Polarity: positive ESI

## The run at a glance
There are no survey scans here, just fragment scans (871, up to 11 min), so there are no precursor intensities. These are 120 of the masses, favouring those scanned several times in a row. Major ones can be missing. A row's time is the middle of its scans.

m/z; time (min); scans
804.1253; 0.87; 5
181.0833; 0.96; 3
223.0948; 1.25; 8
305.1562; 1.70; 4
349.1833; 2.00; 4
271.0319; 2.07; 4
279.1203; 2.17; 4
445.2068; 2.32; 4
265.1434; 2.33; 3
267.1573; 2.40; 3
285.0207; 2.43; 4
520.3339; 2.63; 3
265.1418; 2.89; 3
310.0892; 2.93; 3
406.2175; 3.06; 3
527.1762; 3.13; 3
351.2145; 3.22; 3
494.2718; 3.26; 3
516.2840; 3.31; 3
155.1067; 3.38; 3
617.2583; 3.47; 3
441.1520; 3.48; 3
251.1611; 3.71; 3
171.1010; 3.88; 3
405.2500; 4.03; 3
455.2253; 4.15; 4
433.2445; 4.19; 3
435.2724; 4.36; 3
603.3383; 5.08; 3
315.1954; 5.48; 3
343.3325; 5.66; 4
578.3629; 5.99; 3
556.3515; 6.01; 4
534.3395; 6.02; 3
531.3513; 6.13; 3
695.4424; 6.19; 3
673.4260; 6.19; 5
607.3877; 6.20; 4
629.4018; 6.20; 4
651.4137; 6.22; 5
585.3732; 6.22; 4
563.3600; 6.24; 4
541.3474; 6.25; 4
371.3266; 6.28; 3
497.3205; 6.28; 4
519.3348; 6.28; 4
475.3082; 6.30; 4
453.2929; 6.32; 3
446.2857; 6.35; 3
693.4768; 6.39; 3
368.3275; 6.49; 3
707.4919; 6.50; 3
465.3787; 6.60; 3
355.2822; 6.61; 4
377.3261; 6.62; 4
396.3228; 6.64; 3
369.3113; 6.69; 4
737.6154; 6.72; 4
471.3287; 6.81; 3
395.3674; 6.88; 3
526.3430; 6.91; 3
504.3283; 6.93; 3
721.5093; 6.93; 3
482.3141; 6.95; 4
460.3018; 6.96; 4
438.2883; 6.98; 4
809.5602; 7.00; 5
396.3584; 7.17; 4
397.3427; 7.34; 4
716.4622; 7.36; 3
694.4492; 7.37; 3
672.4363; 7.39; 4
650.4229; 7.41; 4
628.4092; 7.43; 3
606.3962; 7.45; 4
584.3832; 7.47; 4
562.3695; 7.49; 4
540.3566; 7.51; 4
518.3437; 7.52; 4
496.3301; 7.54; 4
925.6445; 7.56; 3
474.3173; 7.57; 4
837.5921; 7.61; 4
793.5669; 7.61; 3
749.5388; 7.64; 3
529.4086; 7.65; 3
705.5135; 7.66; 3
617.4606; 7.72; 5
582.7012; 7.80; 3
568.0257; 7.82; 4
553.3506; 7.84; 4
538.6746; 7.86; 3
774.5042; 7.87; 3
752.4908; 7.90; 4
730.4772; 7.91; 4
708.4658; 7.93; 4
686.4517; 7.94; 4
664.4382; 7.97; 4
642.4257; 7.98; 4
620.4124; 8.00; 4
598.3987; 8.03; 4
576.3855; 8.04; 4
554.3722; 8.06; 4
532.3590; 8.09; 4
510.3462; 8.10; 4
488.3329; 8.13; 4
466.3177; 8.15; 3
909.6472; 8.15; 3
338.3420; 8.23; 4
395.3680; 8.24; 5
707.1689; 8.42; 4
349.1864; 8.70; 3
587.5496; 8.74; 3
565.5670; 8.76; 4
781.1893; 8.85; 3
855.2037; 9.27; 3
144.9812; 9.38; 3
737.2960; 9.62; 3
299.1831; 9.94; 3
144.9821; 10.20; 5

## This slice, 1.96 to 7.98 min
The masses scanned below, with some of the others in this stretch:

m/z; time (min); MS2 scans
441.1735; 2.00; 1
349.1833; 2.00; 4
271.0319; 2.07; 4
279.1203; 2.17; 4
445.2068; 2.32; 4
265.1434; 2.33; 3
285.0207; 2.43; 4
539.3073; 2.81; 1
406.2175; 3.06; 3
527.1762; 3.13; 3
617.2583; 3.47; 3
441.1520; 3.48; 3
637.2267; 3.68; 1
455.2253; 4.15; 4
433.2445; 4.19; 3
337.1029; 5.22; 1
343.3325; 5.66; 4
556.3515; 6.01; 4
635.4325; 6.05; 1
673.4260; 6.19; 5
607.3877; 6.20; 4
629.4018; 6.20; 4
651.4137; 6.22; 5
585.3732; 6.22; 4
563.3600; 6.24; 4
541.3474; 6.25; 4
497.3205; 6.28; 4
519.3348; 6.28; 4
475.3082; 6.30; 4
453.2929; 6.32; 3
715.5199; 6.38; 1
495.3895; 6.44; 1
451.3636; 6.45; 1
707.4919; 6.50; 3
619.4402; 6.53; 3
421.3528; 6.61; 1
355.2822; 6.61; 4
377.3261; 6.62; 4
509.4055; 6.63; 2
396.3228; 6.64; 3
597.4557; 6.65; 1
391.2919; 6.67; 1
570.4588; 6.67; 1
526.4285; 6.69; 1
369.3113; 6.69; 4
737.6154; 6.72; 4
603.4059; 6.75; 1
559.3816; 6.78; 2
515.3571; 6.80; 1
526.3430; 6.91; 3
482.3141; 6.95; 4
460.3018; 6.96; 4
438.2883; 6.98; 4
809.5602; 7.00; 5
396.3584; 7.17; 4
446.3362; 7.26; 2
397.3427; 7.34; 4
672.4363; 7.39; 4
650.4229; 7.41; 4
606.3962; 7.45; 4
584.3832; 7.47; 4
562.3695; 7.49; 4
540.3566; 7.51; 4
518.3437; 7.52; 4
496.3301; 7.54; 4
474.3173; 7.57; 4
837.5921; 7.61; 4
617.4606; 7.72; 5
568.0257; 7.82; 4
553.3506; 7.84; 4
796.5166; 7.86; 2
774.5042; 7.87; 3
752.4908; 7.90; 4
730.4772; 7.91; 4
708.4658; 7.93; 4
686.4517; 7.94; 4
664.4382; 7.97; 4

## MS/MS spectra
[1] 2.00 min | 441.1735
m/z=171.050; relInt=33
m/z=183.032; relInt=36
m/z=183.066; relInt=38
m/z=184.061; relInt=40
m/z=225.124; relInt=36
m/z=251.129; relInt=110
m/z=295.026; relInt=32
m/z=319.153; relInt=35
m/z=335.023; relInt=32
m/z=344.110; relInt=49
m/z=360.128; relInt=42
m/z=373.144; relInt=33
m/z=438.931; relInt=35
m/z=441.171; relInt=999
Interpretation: Tentative composition C19H30NaO10+. This ion alone may not settle the call.

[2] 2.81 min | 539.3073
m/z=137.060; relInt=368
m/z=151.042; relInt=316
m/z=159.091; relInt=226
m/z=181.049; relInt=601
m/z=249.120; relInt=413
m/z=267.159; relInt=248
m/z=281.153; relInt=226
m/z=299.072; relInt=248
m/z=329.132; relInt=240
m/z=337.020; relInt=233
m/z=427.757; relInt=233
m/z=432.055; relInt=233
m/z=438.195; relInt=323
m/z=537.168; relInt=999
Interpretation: Small ions: 159.091 C10H11N2+, 137.060 C8H9O2+.

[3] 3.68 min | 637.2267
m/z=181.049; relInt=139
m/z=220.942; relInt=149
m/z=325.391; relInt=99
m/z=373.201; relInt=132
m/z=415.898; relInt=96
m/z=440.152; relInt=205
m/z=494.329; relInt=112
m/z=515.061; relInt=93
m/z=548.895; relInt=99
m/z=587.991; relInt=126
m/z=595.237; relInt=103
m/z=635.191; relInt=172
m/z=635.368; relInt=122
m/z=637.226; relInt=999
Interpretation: Tentative composition C32H38NaO12+. This scan alone may not settle the call.

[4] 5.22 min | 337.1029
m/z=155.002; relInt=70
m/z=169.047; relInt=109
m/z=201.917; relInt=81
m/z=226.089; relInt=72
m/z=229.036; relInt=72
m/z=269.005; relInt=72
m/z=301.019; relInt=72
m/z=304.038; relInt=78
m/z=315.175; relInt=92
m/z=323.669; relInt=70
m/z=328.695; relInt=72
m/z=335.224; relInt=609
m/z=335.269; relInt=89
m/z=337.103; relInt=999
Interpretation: Tentative composition C18H18NaO5+. This scan alone may not settle the call.

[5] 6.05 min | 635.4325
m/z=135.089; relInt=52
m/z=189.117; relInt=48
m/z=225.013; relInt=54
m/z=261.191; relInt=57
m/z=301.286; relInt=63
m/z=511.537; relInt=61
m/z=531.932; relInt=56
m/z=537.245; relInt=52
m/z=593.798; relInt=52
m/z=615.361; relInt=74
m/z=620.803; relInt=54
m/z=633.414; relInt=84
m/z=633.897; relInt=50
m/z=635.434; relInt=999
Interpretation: Ion formula C31H64NaO11+; adduct and structure open. This ion alone may not settle the call.

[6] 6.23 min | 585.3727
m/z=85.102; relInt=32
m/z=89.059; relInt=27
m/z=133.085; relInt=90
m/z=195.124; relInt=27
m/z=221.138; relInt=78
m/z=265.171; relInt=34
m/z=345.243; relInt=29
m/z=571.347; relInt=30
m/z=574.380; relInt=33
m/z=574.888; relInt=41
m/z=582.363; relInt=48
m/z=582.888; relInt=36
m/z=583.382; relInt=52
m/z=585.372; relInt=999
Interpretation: Tentative composition C33H54NaO7+. This scan alone may not settle the call.

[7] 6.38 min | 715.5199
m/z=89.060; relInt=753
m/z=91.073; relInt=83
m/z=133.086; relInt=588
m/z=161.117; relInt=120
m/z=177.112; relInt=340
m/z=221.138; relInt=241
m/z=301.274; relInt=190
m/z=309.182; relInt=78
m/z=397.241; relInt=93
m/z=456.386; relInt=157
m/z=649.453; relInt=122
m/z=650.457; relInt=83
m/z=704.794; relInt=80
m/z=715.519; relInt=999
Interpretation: C36H75O13+; most likely C36H74O13 as [M+H]+. No structure assigned. Confidence 0.80. Class: Organooxygen compounds.
Structure candidates for C36H74O13 [M+H]+, most likely first:
  CCCCCCCCCCCCOCCOCCOCCOCCOCCOCCOCCOCCOCCOCCOCCOCCO, p=38%
  none of these, p=62%
Peaks:
  89.060 C4H9O2+
  133.086 C6H13O3+
  161.117 C8H17O3+
  177.112 C8H17O4+
  221.138 C10H21O5+
  301.274 C18H37O3+
  397.241 C18H37O9+
  649.453 C34H65O11+
  715.519 C36H75O13+ (precursor)

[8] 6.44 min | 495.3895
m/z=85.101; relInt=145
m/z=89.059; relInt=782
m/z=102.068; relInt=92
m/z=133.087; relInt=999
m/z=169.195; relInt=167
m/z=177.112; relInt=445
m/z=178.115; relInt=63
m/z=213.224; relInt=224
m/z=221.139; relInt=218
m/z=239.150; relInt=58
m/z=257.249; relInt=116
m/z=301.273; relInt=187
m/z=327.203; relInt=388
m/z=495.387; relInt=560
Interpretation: Tentative composition C26H55O8+. This ion alone may not settle the call. Confidence 0.90.
Peaks:
  85.101 C6H13+
  89.059 C4H9O2+
  133.087 C6H13O3+
  169.195 C12H25+
  177.112 C8H17O4+
  221.139 C10H21O5+
  301.273 C18H37O3+
  495.387 C26H55O8+ (precursor)

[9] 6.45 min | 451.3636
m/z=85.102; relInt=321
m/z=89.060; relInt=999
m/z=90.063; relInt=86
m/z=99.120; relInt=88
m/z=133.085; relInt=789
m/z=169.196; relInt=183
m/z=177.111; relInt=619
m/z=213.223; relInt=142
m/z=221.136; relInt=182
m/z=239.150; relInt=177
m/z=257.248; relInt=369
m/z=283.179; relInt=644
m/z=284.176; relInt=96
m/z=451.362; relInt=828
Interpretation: C24H51O7+; most likely C24H50O7 as [M+H]+. No structure assigned. Confidence 0.87. Class: Organooxygen compounds. This scan alone may not settle the call.
Structure candidates for C24H50O7 [M+H]+, most likely first:
  Hexaethylene glycol monododecyl ether, CCCCCCCCCCCCOCCOCCOCCOCCOCCOCCO, p=45%
  none of these, p=55%
Peaks:
  85.102 C6H13+
  257.248 C16H33O2+
  451.362 C24H51O7+ (precursor)

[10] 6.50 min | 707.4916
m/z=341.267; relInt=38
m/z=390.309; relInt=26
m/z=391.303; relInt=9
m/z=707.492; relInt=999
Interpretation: Tentative composition C46H69NaO2P+. This scan alone may not settle the call.

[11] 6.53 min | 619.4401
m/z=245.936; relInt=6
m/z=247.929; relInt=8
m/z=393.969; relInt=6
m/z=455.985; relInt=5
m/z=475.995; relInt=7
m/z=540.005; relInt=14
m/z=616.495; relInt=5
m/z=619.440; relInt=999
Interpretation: Tentative composition C31H64NaO10+. This ion alone may not settle the call.

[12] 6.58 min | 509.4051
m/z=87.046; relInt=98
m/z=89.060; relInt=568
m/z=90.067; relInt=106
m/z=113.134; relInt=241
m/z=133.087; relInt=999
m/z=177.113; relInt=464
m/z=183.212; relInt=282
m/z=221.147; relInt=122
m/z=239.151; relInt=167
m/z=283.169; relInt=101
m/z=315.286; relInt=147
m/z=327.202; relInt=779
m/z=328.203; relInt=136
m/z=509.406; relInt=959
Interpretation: Tentative composition C27H57O8+. This scan alone may not settle the call.

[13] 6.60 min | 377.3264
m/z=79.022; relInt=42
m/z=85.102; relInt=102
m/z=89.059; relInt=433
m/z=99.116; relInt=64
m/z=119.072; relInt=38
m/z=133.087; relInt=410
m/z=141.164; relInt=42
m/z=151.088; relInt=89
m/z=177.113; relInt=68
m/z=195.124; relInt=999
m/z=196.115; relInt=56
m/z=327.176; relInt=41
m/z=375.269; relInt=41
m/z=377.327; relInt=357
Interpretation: Tentative composition C21H45O5+. This scan alone may not settle the call.

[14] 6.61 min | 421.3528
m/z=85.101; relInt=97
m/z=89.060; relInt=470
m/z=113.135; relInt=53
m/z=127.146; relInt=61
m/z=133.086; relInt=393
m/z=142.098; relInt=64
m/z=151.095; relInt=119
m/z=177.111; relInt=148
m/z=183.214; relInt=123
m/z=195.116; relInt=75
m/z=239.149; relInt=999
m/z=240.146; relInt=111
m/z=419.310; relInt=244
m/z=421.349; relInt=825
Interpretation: Tentative formulas, best first: C23H49O6+ 0.64. The first would be C23H48O6 as [M+H]+. Assuming C23H49O6+: assigned product ions: 239.149 C10H23O6+, 85.101 C6H13+.

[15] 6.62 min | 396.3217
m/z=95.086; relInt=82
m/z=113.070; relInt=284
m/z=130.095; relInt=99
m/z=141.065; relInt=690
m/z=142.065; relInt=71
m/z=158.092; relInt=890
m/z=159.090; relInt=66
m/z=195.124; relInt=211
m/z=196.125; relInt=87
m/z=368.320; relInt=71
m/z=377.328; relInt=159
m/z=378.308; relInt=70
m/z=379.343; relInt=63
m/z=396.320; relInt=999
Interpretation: Tentative composition C22H42N3O3+. This scan alone may not settle the call. Confidence 0.81.
Peaks:
  95.086 C7H11+
  113.070 C5H9N2O+
  141.065 C6H9N2O2+
  158.092 C6H12N3O2+
  159.090 C10H11N2+
  396.320 C22H42N3O3+ (precursor)

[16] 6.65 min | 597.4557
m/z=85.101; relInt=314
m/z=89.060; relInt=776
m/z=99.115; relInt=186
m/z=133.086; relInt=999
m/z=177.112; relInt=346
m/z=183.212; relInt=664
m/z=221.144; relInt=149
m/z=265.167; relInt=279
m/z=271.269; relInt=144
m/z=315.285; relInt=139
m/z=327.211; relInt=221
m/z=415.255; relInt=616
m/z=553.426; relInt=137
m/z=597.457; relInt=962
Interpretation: Tentative composition C31H65O10+. Confidence 0.60. Class: Organooxygen compounds.
Structure candidates for C31H64O10 [M+H]+, most likely first:
  CCCCCCCCCCCCCOCCOCCOCCOCCOCCOCCOCCOCCOCCO, p=8%
  CCCCCCCC(CCCCC)OCCOCCOCCOCCOCCOCCOCCOCCOCCO, p=7%
  none of these, p=85%
Peaks:
  85.101 C6H13+
  89.060 C4H9O2+
  133.086 C6H13O3+
  177.112 C8H17O4+
  415.255 C18H39O10+
  597.457 C31H65O10+ (precursor)

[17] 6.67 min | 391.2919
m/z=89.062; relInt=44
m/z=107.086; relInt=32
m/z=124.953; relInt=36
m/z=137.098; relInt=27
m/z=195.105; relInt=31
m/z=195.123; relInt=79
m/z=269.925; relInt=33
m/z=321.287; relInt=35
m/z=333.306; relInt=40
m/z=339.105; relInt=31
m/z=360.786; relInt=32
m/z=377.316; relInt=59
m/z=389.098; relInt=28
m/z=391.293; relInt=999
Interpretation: Tentative composition C21H40N2NaO3+. This ion alone may not settle the call.

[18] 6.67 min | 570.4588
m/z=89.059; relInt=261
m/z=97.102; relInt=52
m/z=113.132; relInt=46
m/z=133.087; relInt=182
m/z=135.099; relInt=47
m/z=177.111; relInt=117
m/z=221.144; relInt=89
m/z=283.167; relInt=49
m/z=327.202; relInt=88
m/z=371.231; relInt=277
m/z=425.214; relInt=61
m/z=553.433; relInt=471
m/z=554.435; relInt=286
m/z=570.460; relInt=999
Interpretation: Neutral losses: NH3 to 553.433. Small ions: 113.132 C8H17+, 89.059 C4H9O2+.

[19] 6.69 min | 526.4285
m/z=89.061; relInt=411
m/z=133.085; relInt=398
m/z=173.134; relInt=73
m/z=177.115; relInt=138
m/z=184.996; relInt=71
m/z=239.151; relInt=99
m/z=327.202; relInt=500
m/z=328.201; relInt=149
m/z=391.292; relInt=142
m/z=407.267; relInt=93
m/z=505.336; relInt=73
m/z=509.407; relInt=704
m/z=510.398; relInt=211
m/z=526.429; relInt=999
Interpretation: Tentative composition C27H60NO8+. This scan alone may not settle the call. Confidence 0.82.
Peaks:
  239.151 C13H21NO3+•
  327.202 C14H31O8+
  510.398 C26H56NO8+ (CH4 lost)
  526.429 C27H60NO8+ (precursor)

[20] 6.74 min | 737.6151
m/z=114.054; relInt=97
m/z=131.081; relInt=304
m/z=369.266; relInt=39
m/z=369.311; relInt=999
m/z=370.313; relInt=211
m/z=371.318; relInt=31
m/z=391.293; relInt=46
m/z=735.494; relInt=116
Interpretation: Tentative composition C42H81N4O6+. Confidence 0.87.
Peaks:
  114.054 C5H8NO2+
  131.081 C5H11N2O2+
  369.311 C21H41N2O3+
  391.293 C23H39N2O3+

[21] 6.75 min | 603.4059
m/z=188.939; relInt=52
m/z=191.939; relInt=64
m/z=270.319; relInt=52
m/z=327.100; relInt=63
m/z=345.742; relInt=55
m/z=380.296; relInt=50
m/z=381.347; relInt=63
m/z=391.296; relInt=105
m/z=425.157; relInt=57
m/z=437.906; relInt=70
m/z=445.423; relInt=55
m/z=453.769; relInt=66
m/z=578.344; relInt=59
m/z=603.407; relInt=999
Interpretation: Tentative composition C30H60NaO10+. This ion alone may not settle the call.

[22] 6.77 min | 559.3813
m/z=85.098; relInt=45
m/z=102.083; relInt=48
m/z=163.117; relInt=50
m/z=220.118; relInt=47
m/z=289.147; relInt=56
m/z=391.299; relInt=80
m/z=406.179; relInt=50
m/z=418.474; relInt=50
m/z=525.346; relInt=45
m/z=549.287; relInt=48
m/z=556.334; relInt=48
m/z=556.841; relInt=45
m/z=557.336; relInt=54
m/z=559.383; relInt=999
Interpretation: Tentative composition C28H56NaO9+. This scan alone may not settle the call.

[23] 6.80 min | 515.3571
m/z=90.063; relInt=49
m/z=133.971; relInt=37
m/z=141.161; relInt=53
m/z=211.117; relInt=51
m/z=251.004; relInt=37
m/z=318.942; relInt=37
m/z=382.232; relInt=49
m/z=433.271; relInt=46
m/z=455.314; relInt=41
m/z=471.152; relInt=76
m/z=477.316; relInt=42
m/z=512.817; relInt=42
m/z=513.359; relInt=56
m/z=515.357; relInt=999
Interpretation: Tentative composition C26H52NaO8+. This scan alone may not settle the call.

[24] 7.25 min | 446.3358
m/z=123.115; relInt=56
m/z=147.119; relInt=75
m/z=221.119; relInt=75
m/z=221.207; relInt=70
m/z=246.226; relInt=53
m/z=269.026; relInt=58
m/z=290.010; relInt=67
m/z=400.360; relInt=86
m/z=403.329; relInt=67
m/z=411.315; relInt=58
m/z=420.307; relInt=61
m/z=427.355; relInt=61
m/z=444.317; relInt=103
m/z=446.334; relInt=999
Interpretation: Tentative composition C24H45N3NaO3+. This ion alone may not settle the call.

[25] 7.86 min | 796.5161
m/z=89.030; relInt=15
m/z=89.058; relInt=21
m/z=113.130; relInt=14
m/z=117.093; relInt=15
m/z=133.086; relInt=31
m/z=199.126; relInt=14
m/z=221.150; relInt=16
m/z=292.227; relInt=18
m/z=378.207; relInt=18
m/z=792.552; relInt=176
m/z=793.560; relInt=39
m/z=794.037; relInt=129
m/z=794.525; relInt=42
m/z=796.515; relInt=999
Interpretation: Small ions: 133.086 C6H13O3+.

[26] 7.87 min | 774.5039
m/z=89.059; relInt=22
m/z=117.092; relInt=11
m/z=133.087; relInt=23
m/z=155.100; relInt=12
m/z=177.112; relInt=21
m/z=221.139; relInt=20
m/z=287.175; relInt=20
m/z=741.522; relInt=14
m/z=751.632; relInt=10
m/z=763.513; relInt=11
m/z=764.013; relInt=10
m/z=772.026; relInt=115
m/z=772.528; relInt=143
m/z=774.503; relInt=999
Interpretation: Small ions: 89.059 C4H9O2+.

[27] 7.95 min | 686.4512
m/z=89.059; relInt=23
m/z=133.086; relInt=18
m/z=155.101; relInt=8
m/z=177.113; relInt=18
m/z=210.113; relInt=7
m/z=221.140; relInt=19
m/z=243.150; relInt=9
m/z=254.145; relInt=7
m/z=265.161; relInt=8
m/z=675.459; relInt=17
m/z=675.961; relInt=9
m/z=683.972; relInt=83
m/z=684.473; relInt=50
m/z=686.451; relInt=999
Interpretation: Small ions: 133.086 C6H13O3+, 89.059 C4H9O2+.

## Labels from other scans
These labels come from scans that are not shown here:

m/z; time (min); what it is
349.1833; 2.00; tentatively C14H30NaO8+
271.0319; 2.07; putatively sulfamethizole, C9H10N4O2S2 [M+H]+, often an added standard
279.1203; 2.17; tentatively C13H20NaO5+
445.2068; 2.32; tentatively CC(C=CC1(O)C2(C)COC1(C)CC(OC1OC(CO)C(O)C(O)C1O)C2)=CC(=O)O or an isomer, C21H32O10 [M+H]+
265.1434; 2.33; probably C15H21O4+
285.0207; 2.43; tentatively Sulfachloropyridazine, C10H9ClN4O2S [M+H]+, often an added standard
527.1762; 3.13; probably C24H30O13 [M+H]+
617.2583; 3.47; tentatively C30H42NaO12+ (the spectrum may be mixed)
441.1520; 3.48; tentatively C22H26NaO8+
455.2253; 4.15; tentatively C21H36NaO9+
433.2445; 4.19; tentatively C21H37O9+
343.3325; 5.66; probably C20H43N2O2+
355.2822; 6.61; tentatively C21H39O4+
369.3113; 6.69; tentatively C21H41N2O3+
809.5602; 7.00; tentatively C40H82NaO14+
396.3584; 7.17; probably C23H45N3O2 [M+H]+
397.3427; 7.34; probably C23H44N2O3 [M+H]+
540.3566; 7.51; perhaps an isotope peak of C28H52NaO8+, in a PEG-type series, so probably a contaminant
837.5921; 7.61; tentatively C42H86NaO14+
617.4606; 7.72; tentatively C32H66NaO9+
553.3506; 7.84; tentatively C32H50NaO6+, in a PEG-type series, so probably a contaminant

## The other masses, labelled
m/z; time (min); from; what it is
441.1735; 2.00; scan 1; tentatively C19H30NaO10+
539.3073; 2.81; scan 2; no label
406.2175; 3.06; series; probably a PEG-type polymer or detergent, one of a series with steps of C2H4O
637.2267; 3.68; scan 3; tentatively C32H38NaO12+
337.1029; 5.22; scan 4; tentatively C18H18NaO5+
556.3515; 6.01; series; probably a PEG-type polymer or detergent, one of a series with steps of C2H4O
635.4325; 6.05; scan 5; probably C31H64NaO11+
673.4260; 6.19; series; probably a PEG-type polymer or detergent, one of a series with steps of C2H4O
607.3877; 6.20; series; probably a PEG-type polymer or detergent, one of a series with steps of C2H4O
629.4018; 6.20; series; probably a PEG-type polymer or detergent, one of a series with steps of C2H4O
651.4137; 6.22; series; probably a PEG-type polymer or detergent, one of a series with steps of C2H4O
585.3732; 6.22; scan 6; tentatively C33H54NaO7+, in a PEG-type series, so probably a contaminant
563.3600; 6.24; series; probably a PEG-type polymer or detergent, one of a series with steps of C2H4O
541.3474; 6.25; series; probably a PEG-type polymer or detergent, one of a series with steps of C2H4O
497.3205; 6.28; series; probably a PEG-type polymer or detergent, one of a series with steps of C2H4O
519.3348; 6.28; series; probably a PEG-type polymer or detergent, one of a series with steps of C2H4O
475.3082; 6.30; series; probably a PEG-type polymer or detergent, one of a series with steps of C2H4O
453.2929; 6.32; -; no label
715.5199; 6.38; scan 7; probably C36H74O13 [M+H]+
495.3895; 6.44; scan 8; tentatively C26H55O8+
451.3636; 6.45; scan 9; probably C24H50O7 [M+H]+
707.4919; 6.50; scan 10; tentatively C46H69NaO2P+
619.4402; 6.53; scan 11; tentatively C31H64NaO10+
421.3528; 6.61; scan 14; no label
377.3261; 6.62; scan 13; tentatively C21H45O5+
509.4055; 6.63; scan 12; tentatively C27H57O8+
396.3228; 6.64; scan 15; tentatively C22H42N3O3+
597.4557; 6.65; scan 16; tentatively C31H65O10+
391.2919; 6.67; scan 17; tentatively C21H40N2NaO3+
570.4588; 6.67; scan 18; no label
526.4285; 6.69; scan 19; tentatively C27H60NO8+
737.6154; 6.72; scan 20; tentatively C42H81N4O6+
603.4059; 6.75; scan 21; tentatively C30H60NaO10+
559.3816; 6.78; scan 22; tentatively C28H56NaO9+
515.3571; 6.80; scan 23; tentatively C26H52NaO8+
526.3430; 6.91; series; probably a PEG-type polymer or detergent, one of a series with steps of C2H4O
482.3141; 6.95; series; probably a PEG-type polymer or detergent, one of a series with steps of C2H4O
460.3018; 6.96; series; probably a PEG-type polymer or detergent, one of a series with steps of C2H4O
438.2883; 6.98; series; probably a PEG-type polymer or detergent, one of a series with steps of C2H4O
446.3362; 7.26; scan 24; tentatively C24H45N3NaO3+
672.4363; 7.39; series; probably a PEG-type polymer or detergent, one of a series with steps of C2H4O
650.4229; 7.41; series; probably a PEG-type polymer or detergent, one of a series with steps of C2H4O
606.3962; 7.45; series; probably a PEG-type polymer or detergent, one of a series with steps of C2H4O
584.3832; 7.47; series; probably a PEG-type polymer or detergent, one of a series with steps of C2H4O
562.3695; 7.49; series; probably a PEG-type polymer or detergent, one of a series with steps of C2H4O
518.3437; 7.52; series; probably a PEG-type polymer or detergent, one of a series with steps of C2H4O
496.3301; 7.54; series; probably a PEG-type polymer or detergent, one of a series with steps of C2H4O
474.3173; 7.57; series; probably a PEG-type polymer or detergent, one of a series with steps of C2H4O
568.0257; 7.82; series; probably a PEG-type polymer or detergent, one of a series with steps of C2H4O
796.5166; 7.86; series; probably a PEG-type polymer or detergent, one of a series with steps of C2H4O
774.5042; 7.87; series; probably a PEG-type polymer or detergent, one of a series with steps of C2H4O
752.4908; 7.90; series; probably a PEG-type polymer or detergent, one of a series with steps of C2H4O
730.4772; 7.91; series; probably a PEG-type polymer or detergent, one of a series with steps of C2H4O
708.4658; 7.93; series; probably a PEG-type polymer or detergent, one of a series with steps of C2H4O
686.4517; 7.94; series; probably a PEG-type polymer or detergent, one of a series with steps of C2H4O
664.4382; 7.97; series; probably a PEG-type polymer or detergent, one of a series with steps of C2H4O